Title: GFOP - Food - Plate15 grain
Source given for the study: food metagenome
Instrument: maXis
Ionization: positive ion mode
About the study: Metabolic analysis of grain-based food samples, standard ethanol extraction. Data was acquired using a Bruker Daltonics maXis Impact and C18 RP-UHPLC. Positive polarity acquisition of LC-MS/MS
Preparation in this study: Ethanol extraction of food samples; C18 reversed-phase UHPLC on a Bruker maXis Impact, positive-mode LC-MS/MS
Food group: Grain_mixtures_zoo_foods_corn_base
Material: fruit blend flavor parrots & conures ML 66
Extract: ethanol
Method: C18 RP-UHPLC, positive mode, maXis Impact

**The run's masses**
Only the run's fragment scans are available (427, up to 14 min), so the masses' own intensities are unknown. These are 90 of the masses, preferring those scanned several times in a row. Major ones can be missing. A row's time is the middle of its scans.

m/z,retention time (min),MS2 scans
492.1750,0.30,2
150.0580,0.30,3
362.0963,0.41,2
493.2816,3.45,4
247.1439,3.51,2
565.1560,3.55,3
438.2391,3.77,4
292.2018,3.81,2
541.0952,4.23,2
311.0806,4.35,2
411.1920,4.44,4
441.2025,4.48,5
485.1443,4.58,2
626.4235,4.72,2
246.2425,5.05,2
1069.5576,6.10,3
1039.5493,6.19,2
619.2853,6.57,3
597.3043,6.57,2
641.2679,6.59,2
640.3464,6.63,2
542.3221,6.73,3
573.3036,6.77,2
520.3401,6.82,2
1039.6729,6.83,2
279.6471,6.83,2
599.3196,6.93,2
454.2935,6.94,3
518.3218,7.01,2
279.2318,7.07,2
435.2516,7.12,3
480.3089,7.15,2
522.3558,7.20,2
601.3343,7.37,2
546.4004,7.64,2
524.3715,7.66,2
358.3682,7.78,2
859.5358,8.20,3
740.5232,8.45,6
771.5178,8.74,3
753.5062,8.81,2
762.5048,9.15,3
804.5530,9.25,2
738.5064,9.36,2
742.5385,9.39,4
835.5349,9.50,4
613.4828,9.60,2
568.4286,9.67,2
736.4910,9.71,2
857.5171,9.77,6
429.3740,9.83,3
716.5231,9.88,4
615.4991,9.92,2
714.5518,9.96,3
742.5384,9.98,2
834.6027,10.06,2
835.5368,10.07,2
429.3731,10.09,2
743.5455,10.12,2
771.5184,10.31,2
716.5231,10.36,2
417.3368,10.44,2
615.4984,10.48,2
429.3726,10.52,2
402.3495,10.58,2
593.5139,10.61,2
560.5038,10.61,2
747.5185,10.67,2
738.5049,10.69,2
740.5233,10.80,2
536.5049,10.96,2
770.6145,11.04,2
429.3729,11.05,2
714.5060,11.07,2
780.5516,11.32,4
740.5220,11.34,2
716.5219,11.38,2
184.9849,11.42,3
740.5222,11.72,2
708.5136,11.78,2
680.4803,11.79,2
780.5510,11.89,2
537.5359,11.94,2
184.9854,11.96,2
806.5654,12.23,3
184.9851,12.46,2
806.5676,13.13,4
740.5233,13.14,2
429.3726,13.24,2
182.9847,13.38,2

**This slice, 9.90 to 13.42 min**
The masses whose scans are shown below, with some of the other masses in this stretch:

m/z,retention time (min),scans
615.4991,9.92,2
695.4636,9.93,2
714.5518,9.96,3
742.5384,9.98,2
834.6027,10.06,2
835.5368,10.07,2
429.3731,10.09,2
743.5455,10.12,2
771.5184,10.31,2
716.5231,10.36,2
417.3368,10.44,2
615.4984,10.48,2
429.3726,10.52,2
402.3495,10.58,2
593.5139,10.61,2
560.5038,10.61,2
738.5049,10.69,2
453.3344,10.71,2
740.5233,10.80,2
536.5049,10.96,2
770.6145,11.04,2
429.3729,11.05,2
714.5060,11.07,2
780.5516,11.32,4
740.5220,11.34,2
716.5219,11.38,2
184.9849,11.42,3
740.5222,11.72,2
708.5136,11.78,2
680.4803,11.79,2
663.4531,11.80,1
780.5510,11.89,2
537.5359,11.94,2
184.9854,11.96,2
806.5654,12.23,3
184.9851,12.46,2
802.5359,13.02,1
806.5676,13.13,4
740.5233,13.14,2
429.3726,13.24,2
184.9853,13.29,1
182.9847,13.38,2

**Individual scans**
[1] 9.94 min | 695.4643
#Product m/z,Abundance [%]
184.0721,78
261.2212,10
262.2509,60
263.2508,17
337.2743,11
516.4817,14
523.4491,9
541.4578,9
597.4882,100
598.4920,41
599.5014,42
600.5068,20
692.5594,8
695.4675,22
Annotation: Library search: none. No confident formula. Neutral losses: H3PO4 to 597.4882.

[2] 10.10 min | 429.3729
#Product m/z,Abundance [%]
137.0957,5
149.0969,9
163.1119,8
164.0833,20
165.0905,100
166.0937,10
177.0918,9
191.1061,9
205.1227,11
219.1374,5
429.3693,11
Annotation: Likely formula C29H48O2 ([M+H]+, ion C29H49O2+). (p = 0.73). Class: Prenol lipids.
Assigned peaks: 137.0957 C9H13O+ | 163.1119 C11H15O+ | 164.0833 C10H12O2+• | 165.0905 C10H13O2+ | 191.1061 C12H15O2+ | 205.1227 C13H17O2+ | 219.1374 C14H19O2+ | 429.3693 C29H49O2+ (precursor)

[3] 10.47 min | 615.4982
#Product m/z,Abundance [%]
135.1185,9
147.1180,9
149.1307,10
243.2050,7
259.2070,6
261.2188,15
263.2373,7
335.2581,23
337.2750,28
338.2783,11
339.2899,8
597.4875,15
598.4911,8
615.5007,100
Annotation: Ion formula C39H67O5+; adduct and structure open. A better scan would help confirm this.

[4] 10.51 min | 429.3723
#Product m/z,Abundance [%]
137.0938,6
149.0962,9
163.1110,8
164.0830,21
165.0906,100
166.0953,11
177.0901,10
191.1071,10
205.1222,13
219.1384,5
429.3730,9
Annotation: Likely formula C29H48O2 ([M+H]+, ion C29H49O2+). (p = 0.74). Class: Prenol lipids.
Assigned peaks: 149.0962 C10H13O+ | 163.1110 C11H15O+ | 164.0830 C10H12O2+• | 165.0906 C10H13O2+ | 177.0901 C11H13O2+ | 191.1071 C12H15O2+ | 205.1222 C13H17O2+ | 219.1384 C14H19O2+ | 429.3730 C29H49O2+ (precursor)

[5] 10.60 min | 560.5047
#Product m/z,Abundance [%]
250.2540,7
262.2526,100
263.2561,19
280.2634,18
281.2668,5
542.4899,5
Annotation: A weak lead: Cer 36:4;O2, C36H65NO3, [M+H]+. (p = 0.51).
Assigned peaks: 262.2526 C18H32N+ | 280.2634 C18H34NO+ | 542.4899 C36H64NO2+

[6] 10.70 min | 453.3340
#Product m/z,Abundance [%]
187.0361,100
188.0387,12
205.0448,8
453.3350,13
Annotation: Tentative composition C28H46NaO3+. (p = 0.58).
Assigned peaks: 187.0361 C9H8NaO3+ | 453.3350 C28H46NaO3+ (precursor)
Structure candidates for C28H46O3 [M+Na]+, most likely first: 11% Cc1c(O)cc2c(c1C=O)OC(C)(CCCC(C)CCCC(C)CCCC(C)C)CC2 | 10% Cc1cc(O)c(C=O)c2c1OC(C)(CCCC(C)CCCC(C)CCCC(C)C)CC2 | 6% CC(=O)c1c(O)ccc2c1OC(C)(CCCC(C)CCCC(C)CCCC(C)C)CC2 | 4% CC(=O)c1cc2c(cc1O)OC(C)(CCCC(C)CCCC(C)CCCC(C)C)CC2 | 69% not listed

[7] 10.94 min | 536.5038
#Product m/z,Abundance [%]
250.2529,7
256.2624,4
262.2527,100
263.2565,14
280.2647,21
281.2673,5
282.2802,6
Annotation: Tentative composition C34H66NO3+. Another ion of the same compound would help confirm this. (p = 0.81).
Assigned peaks: 250.2529 C17H32N+ | 256.2624 C16H34NO+ | 262.2527 C18H32N+

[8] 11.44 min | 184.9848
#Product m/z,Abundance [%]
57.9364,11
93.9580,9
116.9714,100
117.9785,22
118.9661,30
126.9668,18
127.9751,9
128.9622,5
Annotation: Likely inorganic or metal-containing ion. (p = 0.80)

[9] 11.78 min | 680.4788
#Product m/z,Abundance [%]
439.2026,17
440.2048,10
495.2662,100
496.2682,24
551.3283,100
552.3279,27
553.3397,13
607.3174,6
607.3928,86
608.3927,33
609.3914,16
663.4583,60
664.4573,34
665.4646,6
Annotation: [M+NH4]+ of C42H63O4P, probably Tris(2,4-di-tert-butylphenyl)phosphate, CC(C)(C)c1ccc(OP(=O)(Oc2ccc(C(C)(C)C)cc2C(C)(C)C)Oc2ccc(C(C)(C)C)cc2C(C)(C)C)c(C(C)(C)C)c1. (p = 0.80). Class: Organic phosphoric acids and derivatives.
Assigned peaks: 439.2026 C26H32O4P+ | 495.2662 C30H40O4P+ | 551.3283 C34H48O4P+ | 607.3928 C38H56O4P+ | 609.3914 C37H56NO4P+• | 664.4573 C42H65O4P+•
Structure candidates for C42H63O4P [M+NH4]+, most likely first: 80% Tris(2,4-di-tert-butylphenyl)phosphate, CC(C)(C)c1ccc(OP(=O)(Oc2ccc(C(C)(C)C)cc2C(C)(C)C)Oc2ccc(C(C)(C)C)cc2C(C)(C)C)c(C(C)(C)C)c1 | 20% not listed

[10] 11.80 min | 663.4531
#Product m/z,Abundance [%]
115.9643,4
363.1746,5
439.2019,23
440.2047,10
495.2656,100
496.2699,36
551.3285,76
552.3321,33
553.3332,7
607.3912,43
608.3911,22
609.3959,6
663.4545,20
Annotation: Appears at about the same time as scan 9, and together they fit one molecule, C42H63O4P, as [M+NH4]+ there and [M+H]+ here. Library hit: Tris(2,4-di-tert-butylphenyl)phosphate; C42H63O4P; [M+H]+; C(C)(C)(C)c1cc(C(C)(C)C)ccc1OP(=O)(Oc1ccc(C(C)(C)C)cc1C(C)(C)C)Oc1ccc(C(C)(C)C)cc1C(C)(C)C. Belongs to Organic acids and derivatives / Organic phosphoric acids and derivatives.
Assigned peaks: 439.2019 C26H32O4P+ | 495.2656 C30H40O4P+ | 551.3285 C34H48O4P+ | 607.3912 C38H56O4P+ | 663.4545 C42H64O4P+ (precursor)

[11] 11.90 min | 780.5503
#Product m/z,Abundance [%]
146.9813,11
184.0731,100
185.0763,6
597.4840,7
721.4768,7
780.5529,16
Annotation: Tentative composition C42H80NNaO8P+. (p = 0.62). Class: Glycerophospholipids.
Assigned peaks: 146.9813 C2H5NaO4P+ | 721.4768 C39H71NaO8P+ | 780.5529 C42H80NNaO8P+ (precursor)

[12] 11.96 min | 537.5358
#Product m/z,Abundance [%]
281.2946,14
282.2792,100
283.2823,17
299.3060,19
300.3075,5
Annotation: Tentatively N-[2-(hexadecanoylamino)ethyl]hexadecanamide, CCCCCCCCCCCCCCCC(=O)NCCNC(=O)CCCCCCCCCCCCCCC or a related isomer (C34H68N2O2, [M+H]+). (p = 0.53). Class: Fatty Acyls.
Assigned peaks: 281.2946 C18H37N2+ | 282.2792 C18H36NO+ | 299.3060 C18H39N2O+

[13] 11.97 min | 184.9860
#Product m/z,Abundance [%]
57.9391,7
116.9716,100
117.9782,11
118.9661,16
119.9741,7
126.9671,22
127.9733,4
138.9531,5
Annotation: Likely inorganic or metal-containing ion. (p = 0.80)

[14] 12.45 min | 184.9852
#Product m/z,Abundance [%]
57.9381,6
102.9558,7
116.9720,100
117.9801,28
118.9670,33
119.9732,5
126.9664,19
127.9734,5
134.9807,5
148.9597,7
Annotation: Likely inorganic or metal-containing ion. (p = 0.80)

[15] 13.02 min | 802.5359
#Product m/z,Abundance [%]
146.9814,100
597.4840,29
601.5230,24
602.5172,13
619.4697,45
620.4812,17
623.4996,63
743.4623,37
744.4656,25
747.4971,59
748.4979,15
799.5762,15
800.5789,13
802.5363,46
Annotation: Likely formula C44H78NO8P ([M+Na]+, ion C44H78NNaO8P+). (p = 0.84). Class: Glycerophospholipids. A better scan would help confirm this.
Assigned peaks: 146.9814 C2H5NaO4P+ | 601.5230 C42H67NO+• | 743.4623 C41H69NaO8P+ | 744.4656 C41H70NaO8P+• | 747.4971 C43H72O8P+ | 802.5363 C44H78NNaO8P+ (precursor)

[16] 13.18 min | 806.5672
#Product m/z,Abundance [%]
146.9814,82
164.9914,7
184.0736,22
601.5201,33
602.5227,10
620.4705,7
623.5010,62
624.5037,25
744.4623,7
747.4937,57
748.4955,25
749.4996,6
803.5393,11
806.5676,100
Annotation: Tentative composition C44H82NNaO8P+. (p = 0.74). Class: Glycerophospholipids.
Assigned peaks: 146.9814 C2H5NaO4P+ | 164.9914 C2H7NaO5P+ | 747.4937 C41H73NaO8P+ | 806.5676 C44H82NNaO8P+ (precursor)

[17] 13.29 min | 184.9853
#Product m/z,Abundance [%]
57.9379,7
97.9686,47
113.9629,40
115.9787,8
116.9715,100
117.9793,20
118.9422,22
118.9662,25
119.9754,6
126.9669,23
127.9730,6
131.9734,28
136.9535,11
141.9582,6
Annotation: Likely inorganic or metal-containing ion. A better scan would help confirm this. (p = 0.78)

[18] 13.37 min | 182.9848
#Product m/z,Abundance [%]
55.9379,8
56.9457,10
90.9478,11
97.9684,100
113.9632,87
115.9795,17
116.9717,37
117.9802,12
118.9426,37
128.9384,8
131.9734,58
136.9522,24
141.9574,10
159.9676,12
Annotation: Likely inorganic or metal-containing ion. (p = 0.80)

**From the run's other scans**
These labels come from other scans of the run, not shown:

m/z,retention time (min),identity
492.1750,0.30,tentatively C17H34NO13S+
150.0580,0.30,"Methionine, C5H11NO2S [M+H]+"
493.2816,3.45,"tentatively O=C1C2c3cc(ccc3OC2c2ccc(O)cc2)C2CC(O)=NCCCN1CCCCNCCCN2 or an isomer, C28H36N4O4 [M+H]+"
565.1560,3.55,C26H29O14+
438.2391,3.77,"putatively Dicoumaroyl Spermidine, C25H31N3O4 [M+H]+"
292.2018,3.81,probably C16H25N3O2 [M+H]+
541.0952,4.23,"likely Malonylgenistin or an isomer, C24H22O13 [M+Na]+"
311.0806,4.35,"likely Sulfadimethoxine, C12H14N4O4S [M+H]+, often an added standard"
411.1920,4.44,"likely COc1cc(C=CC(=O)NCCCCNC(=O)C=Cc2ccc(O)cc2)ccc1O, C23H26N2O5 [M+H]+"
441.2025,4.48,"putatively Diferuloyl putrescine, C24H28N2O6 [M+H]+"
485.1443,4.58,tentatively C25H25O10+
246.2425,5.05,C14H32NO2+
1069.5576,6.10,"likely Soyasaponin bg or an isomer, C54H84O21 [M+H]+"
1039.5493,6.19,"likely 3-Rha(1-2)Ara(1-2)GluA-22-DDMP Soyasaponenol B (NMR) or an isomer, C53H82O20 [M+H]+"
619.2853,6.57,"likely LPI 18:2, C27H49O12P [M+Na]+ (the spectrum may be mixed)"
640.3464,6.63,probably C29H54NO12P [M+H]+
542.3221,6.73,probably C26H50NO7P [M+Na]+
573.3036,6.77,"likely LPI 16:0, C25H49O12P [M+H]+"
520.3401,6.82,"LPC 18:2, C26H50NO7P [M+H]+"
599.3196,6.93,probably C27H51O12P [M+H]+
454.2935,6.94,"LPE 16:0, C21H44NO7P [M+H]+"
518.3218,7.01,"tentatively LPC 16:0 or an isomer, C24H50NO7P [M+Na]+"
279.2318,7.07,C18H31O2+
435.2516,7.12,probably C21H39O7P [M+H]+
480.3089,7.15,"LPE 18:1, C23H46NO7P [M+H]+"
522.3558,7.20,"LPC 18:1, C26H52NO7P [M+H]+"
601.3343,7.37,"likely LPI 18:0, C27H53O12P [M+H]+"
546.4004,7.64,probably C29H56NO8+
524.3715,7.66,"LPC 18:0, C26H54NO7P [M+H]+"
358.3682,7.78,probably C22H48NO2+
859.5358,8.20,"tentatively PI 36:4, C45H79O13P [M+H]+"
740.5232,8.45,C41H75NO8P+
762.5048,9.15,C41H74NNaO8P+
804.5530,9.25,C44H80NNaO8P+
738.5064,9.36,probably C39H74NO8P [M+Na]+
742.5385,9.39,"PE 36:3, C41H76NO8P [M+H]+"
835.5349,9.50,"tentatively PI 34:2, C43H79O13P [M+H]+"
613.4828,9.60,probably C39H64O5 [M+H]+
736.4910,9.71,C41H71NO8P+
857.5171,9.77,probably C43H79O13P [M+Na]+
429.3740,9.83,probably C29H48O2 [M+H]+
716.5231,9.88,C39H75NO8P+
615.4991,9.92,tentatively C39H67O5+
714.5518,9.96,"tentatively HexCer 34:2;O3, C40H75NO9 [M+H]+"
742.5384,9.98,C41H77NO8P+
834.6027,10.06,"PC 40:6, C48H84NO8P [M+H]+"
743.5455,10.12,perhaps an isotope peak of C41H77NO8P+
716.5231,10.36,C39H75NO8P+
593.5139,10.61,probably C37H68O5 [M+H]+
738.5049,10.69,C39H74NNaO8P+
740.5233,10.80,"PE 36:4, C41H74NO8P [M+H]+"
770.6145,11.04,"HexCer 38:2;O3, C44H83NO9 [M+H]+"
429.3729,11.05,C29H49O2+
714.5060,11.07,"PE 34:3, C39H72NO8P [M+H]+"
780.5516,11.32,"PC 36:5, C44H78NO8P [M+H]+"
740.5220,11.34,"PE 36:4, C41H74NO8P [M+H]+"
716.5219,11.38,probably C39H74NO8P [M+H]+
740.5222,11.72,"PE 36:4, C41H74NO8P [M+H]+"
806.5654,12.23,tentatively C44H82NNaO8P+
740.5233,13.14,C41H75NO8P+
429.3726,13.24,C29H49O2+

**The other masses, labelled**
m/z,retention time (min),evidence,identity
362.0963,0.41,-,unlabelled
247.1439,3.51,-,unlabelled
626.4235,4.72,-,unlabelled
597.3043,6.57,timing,probably [M+H]+ of the molecule that gives 619.2853 (likely LPI 18:2)
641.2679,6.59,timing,probably [M+2Na-H]+ of the molecule that gives 619.2853 (likely LPI 18:2)
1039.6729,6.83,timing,probably [2M+H]+ of the molecule that gives 520.3401 (LPC 18:2)
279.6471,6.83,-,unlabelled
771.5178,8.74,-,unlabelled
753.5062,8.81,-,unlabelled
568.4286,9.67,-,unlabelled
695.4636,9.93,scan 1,unlabelled
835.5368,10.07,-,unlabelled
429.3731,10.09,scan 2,probably C29H48O2 [M+H]+
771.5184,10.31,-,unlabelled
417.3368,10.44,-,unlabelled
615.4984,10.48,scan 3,probably C39H67O5+
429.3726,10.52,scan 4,probably C29H48O2 [M+H]+
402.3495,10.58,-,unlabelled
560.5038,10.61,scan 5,"tentatively Cer 36:4;O2, C36H65NO3 [M+H]+"
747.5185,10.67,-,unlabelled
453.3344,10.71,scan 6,tentatively C28H46NaO3+
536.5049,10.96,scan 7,tentatively C34H66NO3+
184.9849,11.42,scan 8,probably an inorganic or metal-containing ion
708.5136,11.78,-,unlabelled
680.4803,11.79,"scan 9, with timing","probably [M+NH4]+ of the molecule that gives 663.4531 (putatively Tris(2,4-di-tert-butylphenyl)phosphate), usually a lab contaminant"
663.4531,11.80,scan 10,"putatively Tris(2,4-di-tert-butylphenyl)phosphate, C42H63O4P [M+H]+, usually a lab contaminant"
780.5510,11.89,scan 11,tentatively C42H80NNaO8P+
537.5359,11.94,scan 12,"tentatively N-[2-(hexadecanoylamino)ethyl]hexadecanamide or an isomer, C34H68N2O2 [M+H]+, usually a lab contaminant"
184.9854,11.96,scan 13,probably an inorganic or metal-containing ion
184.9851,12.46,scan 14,probably an inorganic or metal-containing ion
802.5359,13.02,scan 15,probably C44H78NO8P [M+Na]+
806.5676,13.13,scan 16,tentatively C44H82NNaO8P+
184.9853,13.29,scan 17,probably an inorganic or metal-containing ion
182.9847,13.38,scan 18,probably an inorganic or metal-containing ion

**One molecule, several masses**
- At 6.57 min, 3 masses probably come from one molecule, likely LPI 18:2 (C27H49O12P): 619.2853 [M+Na]+, 597.3043 [M+H]+ and 641.2679 [M+2Na-H]+.
- At 6.82 min, 2 masses probably come from one molecule, LPC 18:2 (C26H50NO7P): 520.3401 [M+H]+ and 1039.6729 [2M+H]+.
- At 11.80 min, 2 masses probably come from one molecule, putatively Tris(2,4-di-tert-butylphenyl)phosphate (C42H63O4P), usually a lab contaminant: 663.4531 [M+H]+ and 680.4803 [M+NH4]+.